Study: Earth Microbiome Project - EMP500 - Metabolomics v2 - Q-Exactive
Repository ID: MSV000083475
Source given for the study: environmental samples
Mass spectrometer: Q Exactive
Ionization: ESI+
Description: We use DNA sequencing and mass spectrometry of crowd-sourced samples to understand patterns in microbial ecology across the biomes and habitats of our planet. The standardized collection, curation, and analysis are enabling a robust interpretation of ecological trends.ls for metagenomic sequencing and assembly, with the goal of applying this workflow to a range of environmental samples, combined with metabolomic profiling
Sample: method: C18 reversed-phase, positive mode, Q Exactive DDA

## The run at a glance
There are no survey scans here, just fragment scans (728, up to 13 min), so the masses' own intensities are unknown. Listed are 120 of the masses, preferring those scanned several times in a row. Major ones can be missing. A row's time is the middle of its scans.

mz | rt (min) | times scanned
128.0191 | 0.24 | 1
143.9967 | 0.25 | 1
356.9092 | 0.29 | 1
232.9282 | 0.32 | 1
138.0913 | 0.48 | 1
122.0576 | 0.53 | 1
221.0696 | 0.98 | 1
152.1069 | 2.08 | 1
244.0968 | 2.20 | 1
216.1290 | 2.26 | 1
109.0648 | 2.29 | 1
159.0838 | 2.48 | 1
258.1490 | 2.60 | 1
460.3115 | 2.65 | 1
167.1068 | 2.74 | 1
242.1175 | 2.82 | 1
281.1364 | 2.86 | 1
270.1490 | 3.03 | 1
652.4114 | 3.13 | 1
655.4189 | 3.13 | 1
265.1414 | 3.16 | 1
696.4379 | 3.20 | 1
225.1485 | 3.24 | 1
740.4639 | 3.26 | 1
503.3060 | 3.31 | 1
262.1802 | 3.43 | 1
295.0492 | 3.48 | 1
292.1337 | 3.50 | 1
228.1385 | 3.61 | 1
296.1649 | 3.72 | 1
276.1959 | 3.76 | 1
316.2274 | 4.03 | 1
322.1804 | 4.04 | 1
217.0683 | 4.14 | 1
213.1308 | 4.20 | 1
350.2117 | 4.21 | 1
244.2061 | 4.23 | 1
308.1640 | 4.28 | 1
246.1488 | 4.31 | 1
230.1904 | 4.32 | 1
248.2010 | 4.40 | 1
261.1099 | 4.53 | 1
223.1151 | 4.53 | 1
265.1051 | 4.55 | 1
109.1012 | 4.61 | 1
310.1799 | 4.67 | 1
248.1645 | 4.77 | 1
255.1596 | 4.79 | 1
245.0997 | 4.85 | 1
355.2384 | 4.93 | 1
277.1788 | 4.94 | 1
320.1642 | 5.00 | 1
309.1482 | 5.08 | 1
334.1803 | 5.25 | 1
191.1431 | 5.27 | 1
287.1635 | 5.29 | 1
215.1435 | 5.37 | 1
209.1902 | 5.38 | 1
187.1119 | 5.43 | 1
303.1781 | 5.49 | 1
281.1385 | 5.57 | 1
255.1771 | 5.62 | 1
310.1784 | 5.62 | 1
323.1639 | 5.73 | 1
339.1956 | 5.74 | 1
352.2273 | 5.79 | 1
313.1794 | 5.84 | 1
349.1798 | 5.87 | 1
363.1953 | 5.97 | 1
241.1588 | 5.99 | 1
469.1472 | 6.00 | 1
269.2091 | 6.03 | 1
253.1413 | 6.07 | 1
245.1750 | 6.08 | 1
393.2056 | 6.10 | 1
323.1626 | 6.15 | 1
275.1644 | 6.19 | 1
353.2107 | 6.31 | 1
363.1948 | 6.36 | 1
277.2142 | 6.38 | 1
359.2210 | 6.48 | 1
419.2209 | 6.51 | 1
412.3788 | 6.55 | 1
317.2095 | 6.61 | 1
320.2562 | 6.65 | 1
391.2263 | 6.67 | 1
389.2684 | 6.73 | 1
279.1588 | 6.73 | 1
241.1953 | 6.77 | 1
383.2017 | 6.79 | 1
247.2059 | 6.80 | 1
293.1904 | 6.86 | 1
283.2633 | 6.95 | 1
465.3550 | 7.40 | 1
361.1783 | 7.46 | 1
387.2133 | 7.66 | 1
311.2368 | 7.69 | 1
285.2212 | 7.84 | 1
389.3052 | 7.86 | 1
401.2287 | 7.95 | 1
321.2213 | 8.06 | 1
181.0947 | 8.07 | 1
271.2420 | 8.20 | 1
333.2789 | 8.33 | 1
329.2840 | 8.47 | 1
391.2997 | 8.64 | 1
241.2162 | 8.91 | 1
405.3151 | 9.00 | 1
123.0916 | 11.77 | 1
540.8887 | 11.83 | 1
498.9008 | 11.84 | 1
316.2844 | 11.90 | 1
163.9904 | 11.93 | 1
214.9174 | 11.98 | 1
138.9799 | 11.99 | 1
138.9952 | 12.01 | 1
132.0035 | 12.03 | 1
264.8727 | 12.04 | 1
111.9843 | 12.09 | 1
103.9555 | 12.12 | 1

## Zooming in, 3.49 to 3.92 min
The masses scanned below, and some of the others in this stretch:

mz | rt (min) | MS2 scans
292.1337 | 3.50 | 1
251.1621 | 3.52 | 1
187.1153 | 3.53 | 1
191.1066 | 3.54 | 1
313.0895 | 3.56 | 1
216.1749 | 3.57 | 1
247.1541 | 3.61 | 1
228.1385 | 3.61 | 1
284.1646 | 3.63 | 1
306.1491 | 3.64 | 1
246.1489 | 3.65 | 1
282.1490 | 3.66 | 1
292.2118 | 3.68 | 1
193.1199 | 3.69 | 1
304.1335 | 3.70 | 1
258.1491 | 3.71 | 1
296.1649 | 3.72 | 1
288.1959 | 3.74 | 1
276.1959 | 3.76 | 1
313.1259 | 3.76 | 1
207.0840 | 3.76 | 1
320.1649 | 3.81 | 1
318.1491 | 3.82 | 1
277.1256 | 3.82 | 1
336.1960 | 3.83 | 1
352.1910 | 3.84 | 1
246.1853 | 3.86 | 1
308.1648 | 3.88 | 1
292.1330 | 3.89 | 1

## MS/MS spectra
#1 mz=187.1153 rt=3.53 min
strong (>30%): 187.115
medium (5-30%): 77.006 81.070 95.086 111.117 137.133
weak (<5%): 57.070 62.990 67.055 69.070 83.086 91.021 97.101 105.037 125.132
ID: The ion is C10H19OS+. (p = 0.99).
Peak assignments: m/z 62.990 CH3OS+ (loss of C9H16) | m/z 67.055 C5H7+ (loss of C5H12OS) | m/z 69.070 C5H9+ (loss of C5H10OS) | m/z 77.006 C2H5OS+ (loss of C8H14) | m/z 81.070 C6H9+ (loss of C4H10OS) | m/z 91.021 C3H7OS+ (loss of C7H12) | m/z 95.086 C7H11+ (loss of C3H8OS) | m/z 111.117 C8H15+ (loss of C2H4OS) | m/z 125.132 C9H17+ (loss of CH2OS) | m/z 137.133 C10H17+ (loss of H2OS) | m/z 187.115 C10H19OS+ precursor

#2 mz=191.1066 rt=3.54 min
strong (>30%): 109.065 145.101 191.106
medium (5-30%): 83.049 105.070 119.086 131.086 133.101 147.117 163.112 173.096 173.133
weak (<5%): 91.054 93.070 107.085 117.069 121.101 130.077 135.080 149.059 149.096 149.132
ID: The ion is C12H15O2+. (p = 1.00).
Peak assignments: m/z 83.049 C5H7O+ (loss of C7H8O) | m/z 105.070 C8H9+ (loss of C4H6O2) | m/z 109.065 C7H9O+ (loss of C5H6O) | m/z 117.069 C9H9+ (loss of C3H6O2) | m/z 119.086 C9H11+ (loss of C3H4O2) | m/z 131.086 C10H11+ (loss of C2H4O2) | m/z 133.101 C10H13+ (loss of C2H2O2) | m/z 135.080 C9H11O+ (loss of C3H4O) | m/z 145.101 C11H13+ (loss of CH2O2) | m/z 147.117 C11H15+ (loss of CO2) | m/z 149.096 C10H13O+ (loss of C2H2O) | m/z 163.112 C11H15O+ (loss of CO) | m/z 173.096 C12H13O+ (loss of H2O) | m/z 191.106 C12H15O2+ precursor

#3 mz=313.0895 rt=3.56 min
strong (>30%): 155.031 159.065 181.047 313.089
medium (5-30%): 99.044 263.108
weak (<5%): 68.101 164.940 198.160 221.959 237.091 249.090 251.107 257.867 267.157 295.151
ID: C12H18NaO8+; most likely C12H18O8 as [M+Na]+. No structure assigned. (p = 0.98).
Possible structures for C12H18O8 [M+Na]+ (probability): COC(=O)CCC(=O)OCCOC(=O)CCC(=O)OC 0.17 | 2-(2-acetyloxypropanoyloxy)ethyl 2-acetyloxypropanoate, CC(=O)OC(C)C(=O)OCCOC(=O)C(C)OC(C)=O 0.11 | 2,3-diacetyloxypropyl 2-acetyloxypropanoate, CC(=O)OCC(COC(=O)C(C)OC(C)=O)OC(C)=O 0.10 | 2-(3-acetyloxypropanoyloxy)ethyl 3-acetyloxypropanoate, CC(=O)OCCC(=O)OCCOC(=O)CCOC(C)=O 0.09 | other 0.53
Peak assignments: m/z 99.044 C5H7O2+ | m/z 155.031 C5H8NaO4+ (loss of C7H10O4) | m/z 159.065 C7H11O4+ (loss of C5H7NaO4) | m/z 181.047 C7H10NaO4+ (loss of C5H8O4) | m/z 313.089 C12H18NaO8+ precursor

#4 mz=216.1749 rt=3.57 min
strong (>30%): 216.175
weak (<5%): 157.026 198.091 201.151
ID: Ion formula probably C15H22N+.

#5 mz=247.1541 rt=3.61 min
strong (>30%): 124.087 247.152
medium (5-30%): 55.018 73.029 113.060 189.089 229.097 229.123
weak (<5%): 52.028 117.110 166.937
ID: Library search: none. No confident formula. Fragments with one fitting formula: 124.087 C6H10N3+, 113.060 C6H9O2+, 73.029 C3H5O2+, 55.018 C3H3O+.

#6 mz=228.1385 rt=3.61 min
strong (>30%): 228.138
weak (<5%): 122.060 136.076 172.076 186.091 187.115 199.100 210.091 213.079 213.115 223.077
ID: The ion is C15H18NO+. (p = 0.94).
Peak assignments: m/z 122.060 C7H8NO+ (loss of C8H10) | m/z 136.076 C8H10NO+ (loss of C7H8) | m/z 172.076 C11H10NO+ (loss of C4H8) | m/z 186.091 C12H12NO+ (loss of C3H6) | m/z 199.100 C13H13NO+• | m/z 213.115 C14H15NO+• | m/z 228.138 C15H18NO+ precursor

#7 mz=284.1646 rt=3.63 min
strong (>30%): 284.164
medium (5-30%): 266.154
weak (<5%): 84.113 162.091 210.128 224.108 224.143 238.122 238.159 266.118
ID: The ion is C18H22NO2+. (p = 1.00).
Peak assignments: m/z 210.128 C15H16N+ (loss of C3H6O2) | m/z 224.108 C15H14NO+ (loss of C3H8O) | m/z 224.143 C16H18N+ (loss of C2H4O2) | m/z 238.122 C16H16NO+ (loss of C2H6O) | m/z 238.159 C17H20N+ (loss of CH2O2) | m/z 266.154 C18H20NO+ (loss of H2O) | m/z 284.164 C18H22NO2+ precursor

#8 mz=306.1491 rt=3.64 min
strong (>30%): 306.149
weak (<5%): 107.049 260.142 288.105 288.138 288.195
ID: Ion formula probably C20H20NO2+.

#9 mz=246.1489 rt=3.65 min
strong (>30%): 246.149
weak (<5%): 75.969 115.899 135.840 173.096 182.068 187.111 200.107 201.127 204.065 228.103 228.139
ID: C15H20NO2+; most likely C15H19NO2 as [M+H]+. No structure assigned. (p = 0.74).
Possible structures for C15H19NO2 [M+H]+ (probability): Tasimelteon, CCC(=O)NCC1CC1c1cccc2c1CCO2 0.37 | other 0.63
Peak assignments: m/z 173.096 C12H13O+ (loss of C3H7NO) | m/z 187.111 C13H15O+ (loss of C2H5NO) | m/z 200.107 C13H14NO+ (loss of C2H6O) | m/z 201.127 C14H17O+ (loss of CH3NO) | m/z 228.139 C15H18NO+ (loss of H2O) | m/z 246.149 C15H20NO2+ precursor

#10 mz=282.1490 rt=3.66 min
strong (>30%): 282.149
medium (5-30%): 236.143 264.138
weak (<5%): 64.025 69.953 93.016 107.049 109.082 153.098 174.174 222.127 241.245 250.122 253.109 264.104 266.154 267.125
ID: C18H20NO2+; most likely C18H19NO2 as [M+H]+. No structure assigned. (p = 0.79).
Possible structures for C18H19NO2 [M+H]+ (probability): isbogrel, O=C(O)CCCCC=C(c1ccccc1)c1cccnc1 0.18 | CC12CC(=O)C3=C(CCCC3=O)N1CCc1ccccc12 0.12 | other 0.70
Peak assignments: m/z 222.127 C16H16N+ (loss of C2H4O2) | m/z 236.143 C17H18N+ (loss of CH2O2) | m/z 250.122 C17H16NO+ (loss of CH4O) | m/z 264.138 C18H18NO+ (loss of H2O) | m/z 282.149 C18H20NO2+ precursor

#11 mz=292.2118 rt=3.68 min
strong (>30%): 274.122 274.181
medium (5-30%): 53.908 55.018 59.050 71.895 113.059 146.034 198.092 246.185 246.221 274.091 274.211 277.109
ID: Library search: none. No confident formula. Fragments with one fitting formula: 59.050 C3H7O+, 55.018 C3H3O+.

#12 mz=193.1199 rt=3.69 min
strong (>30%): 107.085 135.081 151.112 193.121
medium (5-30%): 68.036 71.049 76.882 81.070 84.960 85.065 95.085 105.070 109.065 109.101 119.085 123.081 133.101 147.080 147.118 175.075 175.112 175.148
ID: [M+Na]+ of C10H18O2: gamma-Decalactone, CCCCCCC1CCC(=O)O1, or an isomer much like it. (p = 0.96).
Peak assignments: m/z 71.049 C4H7O+ (loss of C6H11NaO) | m/z 81.070 C6H9+ (loss of C4H9NaO2) | m/z 85.065 C5H9O+ (loss of C5H9NaO) | m/z 95.085 C7H11+ (loss of C3H7NaO2) | m/z 105.070 C8H9+ | m/z 107.085 C8H11+ | m/z 109.065 C7H9O+ | m/z 109.101 C8H13+ (loss of C2H5NaO2) | m/z 119.085 C9H11+ | m/z 123.081 C8H11O+ | m/z 133.101 C10H13+ | m/z 151.112 C10H15O+ | m/z 193.121 C10H18NaO2+ precursor

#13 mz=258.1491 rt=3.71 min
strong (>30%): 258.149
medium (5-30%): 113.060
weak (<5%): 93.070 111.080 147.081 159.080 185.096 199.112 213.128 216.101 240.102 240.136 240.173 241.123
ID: The ion is C16H20NO2+. (p = 0.99).
Peak assignments: m/z 93.070 C7H9+ (loss of C9H11NO2) | m/z 111.080 C7H11O+ (loss of C9H9NO) | m/z 113.060 C6H9O2+ (loss of C10H11N) | m/z 147.081 C10H11O+ (loss of C6H9NO) | m/z 159.080 C11H11O+ (loss of C5H9NO) | m/z 185.096 C13H13O+ (loss of C3H7NO) | m/z 199.112 C14H15O+ (loss of C2H5NO) | m/z 213.128 C15H17O+ (loss of CH3NO) | m/z 241.123 C16H17O2+ (loss of NH3) | m/z 258.149 C16H20NO2+ precursor

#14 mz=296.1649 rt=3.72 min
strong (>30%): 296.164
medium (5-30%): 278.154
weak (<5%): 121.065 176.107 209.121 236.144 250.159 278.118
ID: The ion is C19H22NO2+. (p = 1.00).
Peak assignments: m/z 121.065 C8H9O+ (loss of C11H13NO) | m/z 176.107 C11H14NO+ (loss of C8H8O) | m/z 236.144 C17H18N+ (loss of C2H4O2) | m/z 250.159 C18H20N+ (loss of CH2O2) | m/z 278.154 C19H20NO+ (loss of H2O) | m/z 296.164 C19H22NO2+ precursor

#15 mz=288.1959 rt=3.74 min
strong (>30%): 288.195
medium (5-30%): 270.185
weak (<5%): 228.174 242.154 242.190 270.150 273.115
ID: The ion is C18H26NO2+. (p = 1.00).
Peak assignments: m/z 228.174 C16H22N+ (loss of C2H4O2) | m/z 242.154 C16H20NO+ (loss of C2H6O) | m/z 242.190 C17H24N+ (loss of CH2O2) | m/z 270.185 C18H24NO+ (loss of H2O) | m/z 288.195 C18H26NO2+ precursor

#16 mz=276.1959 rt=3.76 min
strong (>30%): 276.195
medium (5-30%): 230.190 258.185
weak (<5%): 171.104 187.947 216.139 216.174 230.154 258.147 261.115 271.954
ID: C17H26NO2+; most likely C17H25NO2 as [M+H]+. No structure assigned. (p = 0.72).
Peak assignments: m/z 216.174 C15H22N+ (loss of C2H4O2) | m/z 230.154 C15H20NO+ (loss of C2H6O) | m/z 230.190 C16H24N+ (loss of CH2O2) | m/z 258.185 C17H24NO+ (loss of H2O) | m/z 276.195 C17H26NO2+ precursor

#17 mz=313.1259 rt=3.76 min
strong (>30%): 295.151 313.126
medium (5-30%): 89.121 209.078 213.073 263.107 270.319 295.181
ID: Ion formula probably C13H22NaO7+. A better scan would help confirm this.

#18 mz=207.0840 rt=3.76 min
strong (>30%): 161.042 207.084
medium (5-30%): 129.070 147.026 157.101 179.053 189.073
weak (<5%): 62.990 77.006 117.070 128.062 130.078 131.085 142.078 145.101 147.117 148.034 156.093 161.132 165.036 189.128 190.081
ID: The ion is C12H15OS+. (p = 0.98).
Peak assignments: m/z 77.006 C2H5OS+ (loss of C10H10) | m/z 117.070 C9H9+ (loss of C3H6OS) | m/z 129.070 C10H9+ (loss of C2H6OS) | m/z 131.085 C10H11+ (loss of C2H4OS) | m/z 145.101 C11H13+ (loss of CH2OS) | m/z 147.026 C9H7S+ (loss of C3H8O) | m/z 148.034 C9H8S+• | m/z 156.093 C12H12+• | m/z 157.101 C12H13+ (loss of H2OS) | m/z 161.042 C10H9S+ (loss of C2H6O) | m/z 165.036 C9H9OS+ (loss of C3H6) | m/z 179.053 C10H11OS+ (loss of C2H4) | m/z 189.073 C12H13S+ (loss of H2O) | m/z 207.084 C12H15OS+ precursor

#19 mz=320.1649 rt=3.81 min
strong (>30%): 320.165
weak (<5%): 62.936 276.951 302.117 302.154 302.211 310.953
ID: Ion formula probably C21H22NO2+. A better scan would help confirm this.

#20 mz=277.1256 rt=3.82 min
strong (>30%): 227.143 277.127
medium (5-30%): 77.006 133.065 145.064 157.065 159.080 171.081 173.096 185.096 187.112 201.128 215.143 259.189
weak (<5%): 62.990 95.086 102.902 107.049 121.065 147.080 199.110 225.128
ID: Ion formula probably C16H21O2S+. (p = 0.52).
Peak assignments: m/z 62.990 CH3OS+ | m/z 77.006 C2H5OS+ | m/z 95.086 C7H11+ (loss of C9H10O2S) | m/z 107.049 C7H7O+ (loss of C9H14OS) | m/z 121.065 C8H9O+ (loss of C8H12OS) | m/z 133.065 C9H9O+ (loss of C7H12OS) | m/z 145.064 C10H9O+ (loss of C6H12OS) | m/z 147.080 C10H11O+ (loss of C6H10OS) | m/z 157.065 C11H9O+ (loss of C5H12OS) | m/z 159.080 C11H11O+ (loss of C5H10OS) | m/z 171.081 C12H11O+ (loss of C4H10OS) | m/z 173.096 C12H13O+ (loss of C4H8OS) | m/z 185.096 C13H13O+ (loss of C3H8OS) | m/z 187.112 C13H15O+ (loss of C3H6OS) | m/z 201.128 C14H17O+ (loss of C2H4OS) | m/z 215.143 C15H19O+ (loss of CH2OS) | m/z 225.128 C16H17O+ | m/z 227.143 C16H19O+ (loss of H2OS) | m/z 277.127 C16H21O2S+ precursor

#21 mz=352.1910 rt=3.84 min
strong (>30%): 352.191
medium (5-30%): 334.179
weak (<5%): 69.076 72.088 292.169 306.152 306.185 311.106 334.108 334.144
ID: Ion formula probably C22H26NO3+.

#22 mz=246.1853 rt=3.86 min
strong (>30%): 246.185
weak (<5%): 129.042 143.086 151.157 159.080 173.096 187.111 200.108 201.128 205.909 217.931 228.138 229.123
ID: The ion is C16H24NO+. (p = 0.97).
Peak assignments: m/z 143.086 C11H11+ (loss of C5H13NO) | m/z 159.080 C11H11O+ (loss of C5H13N) | m/z 173.096 C12H13O+ (loss of C4H11N) | m/z 187.111 C13H15O+ (loss of C3H9N) | m/z 201.128 C14H17O+ (loss of C2H7N) | m/z 246.185 C16H24NO+ precursor

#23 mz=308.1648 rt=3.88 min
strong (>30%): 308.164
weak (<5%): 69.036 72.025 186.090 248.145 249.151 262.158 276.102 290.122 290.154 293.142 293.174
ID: Ion formula probably C20H22NO2+.

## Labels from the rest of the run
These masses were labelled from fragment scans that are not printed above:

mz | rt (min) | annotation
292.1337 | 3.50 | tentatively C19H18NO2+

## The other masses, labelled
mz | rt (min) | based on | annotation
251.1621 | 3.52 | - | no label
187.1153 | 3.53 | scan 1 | C10H19OS+
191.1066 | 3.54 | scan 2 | C12H15O2+
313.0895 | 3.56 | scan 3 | probably C12H18O8 [M+Na]+
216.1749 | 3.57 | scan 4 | tentatively C15H22N+
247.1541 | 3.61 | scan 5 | no label
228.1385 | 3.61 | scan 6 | C15H18NO+
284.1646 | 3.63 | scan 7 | C18H22NO2+
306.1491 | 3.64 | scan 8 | tentatively C20H20NO2+
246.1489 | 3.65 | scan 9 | probably C15H19NO2 [M+H]+
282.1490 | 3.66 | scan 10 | probably C18H19NO2 [M+H]+
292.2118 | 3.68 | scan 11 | no label
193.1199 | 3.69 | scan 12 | gamma-Decalactone or an isomer, C10H18O2 [M+Na]+
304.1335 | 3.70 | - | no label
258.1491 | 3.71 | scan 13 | C16H20NO2+
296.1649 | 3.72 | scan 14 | C19H22NO2+
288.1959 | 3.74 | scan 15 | C18H26NO2+
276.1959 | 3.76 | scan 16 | probably C17H25NO2 [M+H]+
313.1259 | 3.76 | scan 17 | tentatively C13H22NaO7+
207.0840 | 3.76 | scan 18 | C12H15OS+
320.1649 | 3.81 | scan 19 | tentatively C21H22NO2+
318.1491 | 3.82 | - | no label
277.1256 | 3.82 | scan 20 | tentatively C16H21O2S+
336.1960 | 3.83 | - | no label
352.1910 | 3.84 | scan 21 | tentatively C22H26NO3+
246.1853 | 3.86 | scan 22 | C16H24NO+
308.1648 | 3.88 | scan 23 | tentatively C20H22NO2+
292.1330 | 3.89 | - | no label